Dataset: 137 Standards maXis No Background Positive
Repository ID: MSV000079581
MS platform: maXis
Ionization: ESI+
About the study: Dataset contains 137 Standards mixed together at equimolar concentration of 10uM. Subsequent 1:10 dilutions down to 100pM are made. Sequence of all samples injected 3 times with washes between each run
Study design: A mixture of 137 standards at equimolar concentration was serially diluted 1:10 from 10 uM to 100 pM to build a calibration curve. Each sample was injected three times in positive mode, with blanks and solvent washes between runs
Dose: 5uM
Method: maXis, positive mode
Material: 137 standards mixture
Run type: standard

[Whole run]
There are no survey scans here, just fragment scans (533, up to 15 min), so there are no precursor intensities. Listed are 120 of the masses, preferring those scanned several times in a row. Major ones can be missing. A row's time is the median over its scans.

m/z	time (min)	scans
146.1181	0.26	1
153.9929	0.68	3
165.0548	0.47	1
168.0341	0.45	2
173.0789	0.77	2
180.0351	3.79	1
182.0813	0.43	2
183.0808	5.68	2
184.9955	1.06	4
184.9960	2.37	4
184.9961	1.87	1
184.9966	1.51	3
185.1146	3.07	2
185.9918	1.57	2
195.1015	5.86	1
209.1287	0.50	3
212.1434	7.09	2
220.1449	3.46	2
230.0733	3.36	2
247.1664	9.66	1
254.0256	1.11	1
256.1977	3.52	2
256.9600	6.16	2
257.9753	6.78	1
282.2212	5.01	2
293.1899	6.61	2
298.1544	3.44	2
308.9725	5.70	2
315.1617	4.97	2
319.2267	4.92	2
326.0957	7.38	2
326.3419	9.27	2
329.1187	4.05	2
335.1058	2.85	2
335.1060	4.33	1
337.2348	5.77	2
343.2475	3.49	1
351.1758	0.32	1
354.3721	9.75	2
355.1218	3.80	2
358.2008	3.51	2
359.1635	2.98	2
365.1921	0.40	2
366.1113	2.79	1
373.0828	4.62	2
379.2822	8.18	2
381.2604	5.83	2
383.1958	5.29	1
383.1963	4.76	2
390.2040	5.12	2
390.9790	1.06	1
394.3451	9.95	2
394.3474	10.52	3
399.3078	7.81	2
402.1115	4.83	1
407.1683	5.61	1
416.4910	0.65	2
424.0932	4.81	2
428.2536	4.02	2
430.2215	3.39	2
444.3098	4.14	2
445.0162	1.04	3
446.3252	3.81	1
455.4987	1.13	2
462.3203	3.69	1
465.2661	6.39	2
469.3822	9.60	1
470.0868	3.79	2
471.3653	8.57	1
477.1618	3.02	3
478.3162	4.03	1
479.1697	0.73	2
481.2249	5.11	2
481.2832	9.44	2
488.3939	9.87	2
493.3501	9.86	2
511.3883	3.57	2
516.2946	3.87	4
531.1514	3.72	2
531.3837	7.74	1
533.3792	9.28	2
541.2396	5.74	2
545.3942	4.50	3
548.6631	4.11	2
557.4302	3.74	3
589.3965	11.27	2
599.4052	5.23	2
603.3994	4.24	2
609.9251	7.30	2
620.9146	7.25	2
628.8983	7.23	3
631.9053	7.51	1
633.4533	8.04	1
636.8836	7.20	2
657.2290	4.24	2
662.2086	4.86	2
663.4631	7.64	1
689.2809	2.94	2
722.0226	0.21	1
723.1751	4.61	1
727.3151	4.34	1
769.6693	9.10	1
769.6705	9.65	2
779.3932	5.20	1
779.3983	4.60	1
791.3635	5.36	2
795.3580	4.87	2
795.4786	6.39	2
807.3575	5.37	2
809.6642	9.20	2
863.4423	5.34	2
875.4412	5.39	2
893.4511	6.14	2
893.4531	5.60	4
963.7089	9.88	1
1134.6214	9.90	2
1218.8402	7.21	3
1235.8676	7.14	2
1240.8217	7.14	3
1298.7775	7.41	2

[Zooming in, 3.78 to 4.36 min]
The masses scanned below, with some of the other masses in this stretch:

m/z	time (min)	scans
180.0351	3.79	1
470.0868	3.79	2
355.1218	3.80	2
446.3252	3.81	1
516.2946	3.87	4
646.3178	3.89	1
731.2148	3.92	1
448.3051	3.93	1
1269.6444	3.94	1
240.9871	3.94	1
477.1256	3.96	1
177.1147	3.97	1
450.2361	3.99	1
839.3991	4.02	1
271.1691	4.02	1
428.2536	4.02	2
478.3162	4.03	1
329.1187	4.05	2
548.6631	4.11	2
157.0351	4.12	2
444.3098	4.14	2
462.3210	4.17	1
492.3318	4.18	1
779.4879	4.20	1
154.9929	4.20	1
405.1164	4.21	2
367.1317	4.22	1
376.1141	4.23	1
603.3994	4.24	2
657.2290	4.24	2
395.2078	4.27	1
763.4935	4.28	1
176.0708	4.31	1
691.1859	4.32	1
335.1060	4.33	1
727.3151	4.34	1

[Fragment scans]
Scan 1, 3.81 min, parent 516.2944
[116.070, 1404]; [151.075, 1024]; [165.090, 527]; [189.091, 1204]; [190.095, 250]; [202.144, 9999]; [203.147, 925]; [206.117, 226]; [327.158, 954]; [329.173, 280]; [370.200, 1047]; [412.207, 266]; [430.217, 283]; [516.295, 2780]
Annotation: [M]+ of C29H42NO7, probably COc1ccc(CC2c3cc(OC)c(OC)cc3CC[N+]2(C)CCC(=O)OCCCCCO)cc1OC. Confidence 0.75.
Possible structures for C29H42NO7 [M]+ (probability): 75% COc1ccc(CC2c3cc(OC)c(OC)cc3CC[N+]2(C)CCC(=O)OCCCCCO)cc1OC; 25% not listed
Assigned peaks: m/z 116.070 C5H10NO2+; m/z 151.075 C9H11O2+; m/z 165.090 C10H13O2+; m/z 189.091 C12H13O2+; m/z 202.144 C10H20NO3+; m/z 327.158 C20H23O4+; m/z 370.200 C22H28NO4+; m/z 516.295 precursor

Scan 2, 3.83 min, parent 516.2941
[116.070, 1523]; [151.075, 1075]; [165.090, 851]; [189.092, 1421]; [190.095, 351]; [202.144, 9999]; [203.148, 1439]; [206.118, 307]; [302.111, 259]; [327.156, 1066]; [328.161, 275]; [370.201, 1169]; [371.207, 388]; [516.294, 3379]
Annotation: [M]+ of C29H42NO7, probably COc1ccc(CC2c3cc(OC)c(OC)cc3CC[N+]2(C)CCC(=O)OCCCCCO)cc1OC. Confidence 0.74.
Possible structures for C29H42NO7 [M]+ (probability): 74% COc1ccc(CC2c3cc(OC)c(OC)cc3CC[N+]2(C)CCC(=O)OCCCCCO)cc1OC; 26% not listed
Assigned peaks: m/z 116.070 C5H10NO2+; m/z 151.075 C9H11O2+; m/z 165.090 C10H13O2+; m/z 189.092 C12H13O2+; m/z 202.144 C10H20NO3+; m/z 370.201 C22H28NO4+; m/z 516.294 precursor

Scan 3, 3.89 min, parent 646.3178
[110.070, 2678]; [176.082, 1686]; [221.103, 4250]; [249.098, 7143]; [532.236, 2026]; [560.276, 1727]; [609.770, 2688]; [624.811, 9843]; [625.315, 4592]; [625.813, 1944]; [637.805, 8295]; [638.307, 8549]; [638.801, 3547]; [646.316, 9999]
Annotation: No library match. No confident formula.

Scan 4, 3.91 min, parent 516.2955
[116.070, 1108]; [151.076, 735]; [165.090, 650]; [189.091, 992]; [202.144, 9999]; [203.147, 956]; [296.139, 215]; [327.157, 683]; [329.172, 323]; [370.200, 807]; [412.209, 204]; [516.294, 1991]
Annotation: [M]+ of C29H42NO7, probably COc1ccc(CC2c3cc(OC)c(OC)cc3CC[N+]2(C)CCC(=O)OCCCCCO)cc1OC. Confidence 0.76. Likely class: Isoquinolines and derivatives.
Possible structures for C29H42NO7 [M]+ (probability): 76% COc1ccc(CC2c3cc(OC)c(OC)cc3CC[N+]2(C)CCC(=O)OCCCCCO)cc1OC; 24% not listed
Assigned peaks: m/z 116.070 C5H10NO2+; m/z 151.076 C9H11O2+; m/z 165.090 C10H13O2+; m/z 189.091 C12H13O2+; m/z 202.144 C10H20NO3+; m/z 327.157 C20H23O4+; m/z 370.200 C22H28NO4+; m/z 516.294 precursor

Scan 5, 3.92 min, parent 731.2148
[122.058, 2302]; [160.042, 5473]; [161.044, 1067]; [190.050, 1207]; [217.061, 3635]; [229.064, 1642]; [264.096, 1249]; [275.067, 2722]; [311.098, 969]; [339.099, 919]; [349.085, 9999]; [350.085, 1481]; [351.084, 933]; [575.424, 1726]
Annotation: [M+H]+ of C32H38N6O10S2; a weak lead is CC1(C)SC(C(NC(=O)C(N)c2ccc(O)cc2)C(=O)NC(C(=O)NC2C(=O)N3C2SC(C)(C)C3C(=O)O)c2ccc(O)cc2)NC1C(=O)O or something close to it. Confidence 0.61.
Assigned peaks: m/z 160.042 C6H10NO2S+; m/z 190.050 C10H8NO3+

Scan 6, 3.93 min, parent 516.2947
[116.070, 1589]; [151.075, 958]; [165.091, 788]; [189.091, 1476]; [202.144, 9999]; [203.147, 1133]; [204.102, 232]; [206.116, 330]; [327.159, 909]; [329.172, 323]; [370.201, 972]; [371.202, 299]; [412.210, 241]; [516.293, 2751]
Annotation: [M]+ of C29H42NO7, probably COc1ccc(CC2c3cc(OC)c(OC)cc3CC[N+]2(C)CCC(=O)OCCCCCO)cc1OC. Confidence 0.76.
Possible structures for C29H42NO7 [M]+ (probability): 76% COc1ccc(CC2c3cc(OC)c(OC)cc3CC[N+]2(C)CCC(=O)OCCCCCO)cc1OC; 24% not listed
Assigned peaks: m/z 116.070 C5H10NO2+; m/z 151.075 C9H11O2+; m/z 165.091 C10H13O2+; m/z 189.091 C12H13O2+; m/z 202.144 C10H20NO3+; m/z 327.159 C20H23O4+; m/z 370.201 C22H28NO4+; m/z 516.293 precursor

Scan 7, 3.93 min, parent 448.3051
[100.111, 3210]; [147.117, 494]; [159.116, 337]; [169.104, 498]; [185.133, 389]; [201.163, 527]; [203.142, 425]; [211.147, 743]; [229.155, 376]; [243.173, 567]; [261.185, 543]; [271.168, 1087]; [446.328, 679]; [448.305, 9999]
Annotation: Tentative composition C26H42NO5+. Confidence 0.53.
Assigned peaks: m/z 100.111 C6H14N+; m/z 147.117 C11H15+; m/z 159.116 C12H15+; m/z 185.133 C14H17+; m/z 201.163 C15H21+; m/z 203.142 C14H19O+; m/z 211.147 C16H19+; m/z 243.173 C17H23O+; m/z 261.185 C17H25O2+; m/z 271.168 C18H23O2+; m/z 448.305 precursor

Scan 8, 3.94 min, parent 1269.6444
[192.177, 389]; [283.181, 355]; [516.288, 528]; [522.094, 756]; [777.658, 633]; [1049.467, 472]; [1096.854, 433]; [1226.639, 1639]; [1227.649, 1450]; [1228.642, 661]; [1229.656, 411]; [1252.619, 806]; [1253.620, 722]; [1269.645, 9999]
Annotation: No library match. No confident formula. Mass differences fit NH3 to 1252.619, HNCO to 1226.639.

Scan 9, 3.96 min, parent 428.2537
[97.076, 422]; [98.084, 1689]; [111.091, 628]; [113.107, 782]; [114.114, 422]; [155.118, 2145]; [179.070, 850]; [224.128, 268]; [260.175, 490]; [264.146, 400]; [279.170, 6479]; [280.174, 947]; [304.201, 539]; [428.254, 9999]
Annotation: Level 2: Ranolazine | C24H33N3O4 | [M+H]+ | COc1ccccc1OCC(O)CN1CCN(CC(=O)Nc2c(C)cccc2C)CC1.
Assigned peaks: m/z 97.076 C5H9N2+; m/z 111.091 C6H11N2+; m/z 113.107 C6H13N2+; m/z 155.118 C8H15N2O+; m/z 179.070 C10H11O3+; m/z 224.128 C12H18NO3+; m/z 260.175 C15H22N3O+; m/z 279.170 C15H23N2O3+; m/z 304.201 C17H26N3O2+; m/z 428.254 precursor

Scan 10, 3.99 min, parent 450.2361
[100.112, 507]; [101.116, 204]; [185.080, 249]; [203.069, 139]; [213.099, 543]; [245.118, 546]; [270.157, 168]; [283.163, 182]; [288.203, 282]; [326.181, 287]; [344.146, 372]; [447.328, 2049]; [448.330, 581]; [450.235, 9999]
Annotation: Elutes with scan 9, and the two masses fit one molecule, C24H33N3O4, as [M+H]+ there and [M+Na]+ here. The ion is then C24H33N3NaO4+.

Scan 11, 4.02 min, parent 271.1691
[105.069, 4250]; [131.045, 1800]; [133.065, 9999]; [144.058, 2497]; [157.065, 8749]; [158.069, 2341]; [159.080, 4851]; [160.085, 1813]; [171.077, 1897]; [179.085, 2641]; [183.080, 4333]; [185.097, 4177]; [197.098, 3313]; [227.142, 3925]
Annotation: [M+H]+ of C18H22O2; a weak lead is Estrone, CC12CCC3c4ccc(O)cc4CCC3C1CCC2=O or something close to it. Confidence 0.56. Likely class: Steroids and steroid derivatives.
Assigned peaks: m/z 105.069 C8H9+; m/z 133.065 C9H9O+; m/z 157.065 C11H9O+; m/z 159.080 C11H11O+; m/z 183.080 C13H11O+ (C5H12O lost); m/z 185.097 C13H13O+ (C5H10O lost); m/z 227.142 C16H19O+ (C2H4O lost)

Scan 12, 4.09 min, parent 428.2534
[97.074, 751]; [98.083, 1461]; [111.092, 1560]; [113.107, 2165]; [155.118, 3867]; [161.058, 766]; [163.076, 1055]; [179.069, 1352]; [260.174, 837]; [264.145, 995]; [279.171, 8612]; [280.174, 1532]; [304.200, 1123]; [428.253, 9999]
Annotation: [M+H]+ of C24H33N3O4. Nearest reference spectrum Ranolazine, COc1ccccc1OCC(O)CN1CCN(CC(=O)Nc2c(C)cccc2C)CC1; the fit is partial, so an isomer is as likely.
Assigned peaks: m/z 111.092 C6H11N2+; m/z 113.107 C6H13N2+; m/z 155.118 C8H15N2O+; m/z 163.076 C10H11O2+; m/z 179.069 C10H11O3+; m/z 260.174 C15H22N3O+; m/z 279.171 C15H23N2O3+; m/z 304.200 C17H26N3O2+; m/z 428.253 precursor

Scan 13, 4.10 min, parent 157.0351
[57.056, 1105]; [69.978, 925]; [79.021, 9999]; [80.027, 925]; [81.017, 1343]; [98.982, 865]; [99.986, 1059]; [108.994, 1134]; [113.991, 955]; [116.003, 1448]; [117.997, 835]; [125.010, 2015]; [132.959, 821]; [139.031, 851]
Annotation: Tentative composition C4H13O2S2+. The call may need more than this one scan. Confidence 0.81.
Assigned peaks: m/z 79.021 C2H7OS+ (C2H6OS lost); m/z 125.010 C3H9OS2+ (CH4O lost)

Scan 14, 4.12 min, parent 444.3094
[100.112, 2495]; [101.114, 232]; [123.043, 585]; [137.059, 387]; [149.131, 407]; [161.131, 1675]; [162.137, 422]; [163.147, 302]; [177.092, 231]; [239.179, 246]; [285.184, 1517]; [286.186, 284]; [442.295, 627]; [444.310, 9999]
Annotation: Tentative composition C27H42NO4+. Confidence 0.76.
Assigned peaks: m/z 100.112 C6H14N+; m/z 123.043 C7H7O2+; m/z 137.059 C8H9O2+; m/z 149.131 C11H17+; m/z 161.131 C12H17+; m/z 163.147 C12H19+; m/z 177.092 C11H13O2+; m/z 239.179 C18H23+; m/z 285.184 C19H25O2+; m/z 444.310 precursor

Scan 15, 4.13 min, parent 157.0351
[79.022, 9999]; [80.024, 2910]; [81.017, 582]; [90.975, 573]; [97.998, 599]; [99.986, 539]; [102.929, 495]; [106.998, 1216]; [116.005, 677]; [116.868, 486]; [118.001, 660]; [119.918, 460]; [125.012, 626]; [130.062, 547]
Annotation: Tentative composition C4H13O2S2+. The call may need more than this one scan. Confidence 0.76.
Assigned peaks: m/z 79.022 C2H7OS+ (C2H6OS lost); m/z 106.998 C3H7S2+

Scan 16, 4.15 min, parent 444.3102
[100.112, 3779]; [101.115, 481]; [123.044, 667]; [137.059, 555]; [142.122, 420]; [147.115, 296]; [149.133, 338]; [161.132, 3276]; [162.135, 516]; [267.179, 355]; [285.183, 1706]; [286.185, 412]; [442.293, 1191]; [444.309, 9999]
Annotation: Tentative composition C27H42NO4+. Confidence 0.76.
Assigned peaks: m/z 100.112 C6H14N+; m/z 123.044 C7H7O2+; m/z 137.059 C8H9O2+; m/z 142.122 C8H16NO+; m/z 149.133 C11H17+; m/z 161.132 C12H17+; m/z 285.183 C19H25O2+; m/z 444.309 precursor

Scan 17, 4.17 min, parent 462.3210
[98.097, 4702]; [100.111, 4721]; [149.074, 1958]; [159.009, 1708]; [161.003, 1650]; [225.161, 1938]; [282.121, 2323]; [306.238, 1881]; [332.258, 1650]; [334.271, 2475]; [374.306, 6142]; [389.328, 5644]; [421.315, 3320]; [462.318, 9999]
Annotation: Tentative composition C27H44NO5+. Another ion of the same compound would help confirm this. Confidence 0.70.
Assigned peaks: m/z 98.097 C6H12N+; m/z 100.111 C6H14N+; m/z 332.258 C21H34NO2+; m/z 374.306 C24H40NO2+ (C3H4O3 lost); m/z 462.318 precursor

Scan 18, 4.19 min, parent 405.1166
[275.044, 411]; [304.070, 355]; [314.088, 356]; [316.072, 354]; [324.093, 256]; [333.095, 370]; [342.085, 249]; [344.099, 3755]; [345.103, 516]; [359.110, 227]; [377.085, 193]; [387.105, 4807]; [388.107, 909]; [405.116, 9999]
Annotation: C19H15F3N4O3, [M+H]+: Tosufloxacin or an isomer (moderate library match). NC1CCN(c2nc3c(cc2F)c(=O)c(C(=O)O)cn3-c2ccc(F)cc2F)C1.
Assigned peaks: m/z 314.088 C17H11F3N3+ (C2H5NO3 lost); m/z 342.085 C18H11F3N3O+ (CH5NO2 lost); m/z 344.099 C18H13F3N3O+ (CH3NO2 lost); m/z 359.110 C18H14F3N4O+ (CH2O2 lost); m/z 377.085 C17H12F3N4O3+ (C2H4 lost); m/z 387.105 C19H14F3N4O2+ (H2O lost); m/z 405.116 precursor

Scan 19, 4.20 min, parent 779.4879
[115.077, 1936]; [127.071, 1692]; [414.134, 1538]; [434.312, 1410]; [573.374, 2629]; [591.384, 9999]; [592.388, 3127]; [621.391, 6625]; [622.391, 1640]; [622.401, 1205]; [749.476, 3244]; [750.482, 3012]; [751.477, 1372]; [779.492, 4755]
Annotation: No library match. No confident formula. Mass differences fit CH2O to 749.476. Low-mass fragments fit 115.077 C6H11O2+.

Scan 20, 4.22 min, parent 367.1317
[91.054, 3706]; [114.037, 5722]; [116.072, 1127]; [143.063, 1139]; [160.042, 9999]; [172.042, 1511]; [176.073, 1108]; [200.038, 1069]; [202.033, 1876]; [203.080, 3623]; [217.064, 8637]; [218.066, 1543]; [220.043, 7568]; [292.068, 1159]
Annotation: Likely formula C17H22N2O5S ([M+H]+, ion C17H23N2O5S+). Confidence 0.78.
Possible structures for C17H22N2O5S [M+H]+ (probability): 47% COC(=O)C(NC(=O)Cc1ccccc1)C1NC(C(=O)O)C(C)(C)S1; 53% not listed
Assigned peaks: m/z 91.054 C7H7+; m/z 114.037 C5H8NS+; m/z 116.072 C5H10NO2+; m/z 143.063 C6H11N2S+; m/z 160.042 C6H10NO2S+; m/z 172.042 C7H10NO2S+; m/z 176.073 C7H14NO2S+; m/z 200.038 C8H10NO3S+; m/z 202.033 C11H8NOS+; m/z 203.080 C11H11N2O2+; m/z 220.043 C11H10NO2S+

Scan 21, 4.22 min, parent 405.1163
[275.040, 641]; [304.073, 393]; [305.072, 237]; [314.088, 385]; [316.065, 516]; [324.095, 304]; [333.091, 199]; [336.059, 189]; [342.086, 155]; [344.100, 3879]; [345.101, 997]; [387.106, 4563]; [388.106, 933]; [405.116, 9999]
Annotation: Formula C19H15F3N4O3, ion [M+H]+. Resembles Tosufloxacin (c1cc(-n2cc(C(=O)O)c(=O)c3cc(F)c(N4CCC(N)C4)nc32)c(F)cc1F) but not peak for peak; possibly an isomer.
Assigned peaks: m/z 342.086 C18H11F3N3O+ (CH5NO2 lost); m/z 344.100 C18H13F3N3O+ (CH3NO2 lost); m/z 387.106 C19H14F3N4O2+ (H2O lost); m/z 405.116 precursor

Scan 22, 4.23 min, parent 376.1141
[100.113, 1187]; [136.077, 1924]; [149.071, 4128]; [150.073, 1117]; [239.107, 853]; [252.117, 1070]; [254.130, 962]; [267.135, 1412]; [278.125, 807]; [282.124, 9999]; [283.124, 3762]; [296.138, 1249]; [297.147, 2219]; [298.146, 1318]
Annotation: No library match. Formula candidates: C15H20F2N3O4S+ 0.60. Top candidate: [M+H]+ of C15H19F2N3O4S. Under C15H20F2N3O4S+: peaks explained: 296.138 C14H19FN3O3+, 283.124 C14H17F2N2O2+, 267.135 C13H19N2O4+, 136.077 C5H11FNO2+, 100.113 C6H14N+.

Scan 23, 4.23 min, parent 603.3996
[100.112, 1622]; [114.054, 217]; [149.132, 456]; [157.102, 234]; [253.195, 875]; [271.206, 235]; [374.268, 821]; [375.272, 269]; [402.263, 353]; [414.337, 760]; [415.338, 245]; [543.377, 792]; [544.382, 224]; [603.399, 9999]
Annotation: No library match. Formula candidates: C34H55N2O7+ 0.12. Mass differences fit C2H4O2 to 543.377. Low-mass fragments fit 157.102 C12H13+, 100.112 C6H14N+.

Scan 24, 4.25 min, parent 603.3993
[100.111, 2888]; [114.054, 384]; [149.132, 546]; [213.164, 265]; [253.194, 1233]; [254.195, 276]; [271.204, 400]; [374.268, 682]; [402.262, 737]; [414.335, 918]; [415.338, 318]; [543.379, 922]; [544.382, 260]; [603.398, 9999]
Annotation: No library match. No confident formula. Mass differences fit C2H4O2 to 543.379. Low-mass fragments fit 149.132 C11H17+, 100.111 C6H14N+.

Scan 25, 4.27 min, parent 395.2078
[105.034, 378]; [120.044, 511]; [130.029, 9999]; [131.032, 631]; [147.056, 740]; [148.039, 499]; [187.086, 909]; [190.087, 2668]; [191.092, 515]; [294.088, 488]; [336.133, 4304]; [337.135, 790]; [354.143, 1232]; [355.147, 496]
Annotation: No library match. Formula candidates: C22H27N4O3+ 0.30. Mass differences fit C3H9N to 336.133.

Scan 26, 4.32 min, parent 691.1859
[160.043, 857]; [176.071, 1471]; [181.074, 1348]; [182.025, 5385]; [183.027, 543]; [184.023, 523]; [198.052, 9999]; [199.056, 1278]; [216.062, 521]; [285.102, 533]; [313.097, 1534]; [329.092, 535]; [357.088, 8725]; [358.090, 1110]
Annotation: The ion is C32H36N4NaO8S2+. Confidence 0.99.
Assigned peaks: m/z 160.043 C6H10NO2S+; m/z 176.071 C10H10NO2+

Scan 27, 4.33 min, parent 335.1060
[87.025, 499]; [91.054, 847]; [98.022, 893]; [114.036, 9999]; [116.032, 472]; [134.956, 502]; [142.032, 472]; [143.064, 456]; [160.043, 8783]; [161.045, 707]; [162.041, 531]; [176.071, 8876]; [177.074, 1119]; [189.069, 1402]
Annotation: Penicillin G, C16H18N2O4S, [M+H]+, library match (level 2). SMILES CC1(C)SC2C(NC(=O)Cc3ccccc3)C(=O)N2C1C(=O)O.
Assigned peaks: m/z 91.054 C7H7+ benzyl/tropylium; m/z 98.022 C4H4NO2+; m/z 114.036 C5H8NS+; m/z 142.032 C6H8NOS+; m/z 143.064 C6H11N2S+; m/z 160.043 C6H10NO2S+; m/z 176.071 C10H10NO2+

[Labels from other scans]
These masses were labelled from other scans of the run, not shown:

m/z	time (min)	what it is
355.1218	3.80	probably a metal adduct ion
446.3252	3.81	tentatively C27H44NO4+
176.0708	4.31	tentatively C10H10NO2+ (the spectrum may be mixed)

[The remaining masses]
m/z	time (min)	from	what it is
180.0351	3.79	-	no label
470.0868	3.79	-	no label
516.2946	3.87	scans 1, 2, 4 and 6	likely COc1ccc(CC2c3cc(OC)c(OC)cc3CC[N+]2(C)CCC(=O)OCCCCCO)cc1OC, C29H42NO7 [M]+
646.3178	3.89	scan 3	no label
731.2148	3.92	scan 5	tentatively CC1(C)SC(C(NC(=O)C(N)c2ccc(O)cc2)C(=O)NC(C(=O)NC2C(=O)N3C2SC(C)(C)C3C(=O)O)c2ccc(O)cc2)NC1C(=O)O or an isomer, C32H38N6O10S2 [M+H]+
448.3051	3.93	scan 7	tentatively C26H42NO5+
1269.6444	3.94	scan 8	no label
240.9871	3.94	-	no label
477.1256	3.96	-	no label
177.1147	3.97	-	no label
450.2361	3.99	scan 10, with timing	probably [M+Na]+ of the molecule that gives 428.2536 (putatively Ranolazine)
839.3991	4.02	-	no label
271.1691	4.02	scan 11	tentatively Estrone or an isomer, C18H22O2 [M+H]+
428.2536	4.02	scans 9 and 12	putatively Ranolazine, C24H33N3O4 [M+H]+
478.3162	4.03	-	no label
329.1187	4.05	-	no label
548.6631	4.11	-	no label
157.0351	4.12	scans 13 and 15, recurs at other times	tentatively C4H13O2S2+ (perhaps background, or a peak's tail)
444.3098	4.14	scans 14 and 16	tentatively C27H42NO4+
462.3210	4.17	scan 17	tentatively C27H44NO5+
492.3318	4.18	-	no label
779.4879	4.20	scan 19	no label
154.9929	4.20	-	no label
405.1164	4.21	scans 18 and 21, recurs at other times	tentatively Tosufloxacin or an isomer, C19H15F3N4O3 [M+H]+ (perhaps background, or a peak's tail)
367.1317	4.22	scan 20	probably C17H22N2O5S [M+H]+
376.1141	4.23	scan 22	no label
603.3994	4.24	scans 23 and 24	no label
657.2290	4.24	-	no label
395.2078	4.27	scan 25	no label
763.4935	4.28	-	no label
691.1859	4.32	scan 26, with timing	probably [2M+Na]+ of the molecule that gives 335.1060 (putatively Penicillin G)
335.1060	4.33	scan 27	putatively Penicillin G, C16H18N2O4S [M+H]+
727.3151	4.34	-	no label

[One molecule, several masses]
- At 4.02 min, 2 masses probably come from one molecule, putatively Ranolazine (C24H33N3O4): 428.2536 [M+H]+ and 450.2361 [M+Na]+.
- At 4.33 min, 2 masses probably come from one molecule, putatively Penicillin G (C16H18N2O4S): 335.1060 [M+H]+ and 691.1859 [2M+Na]+.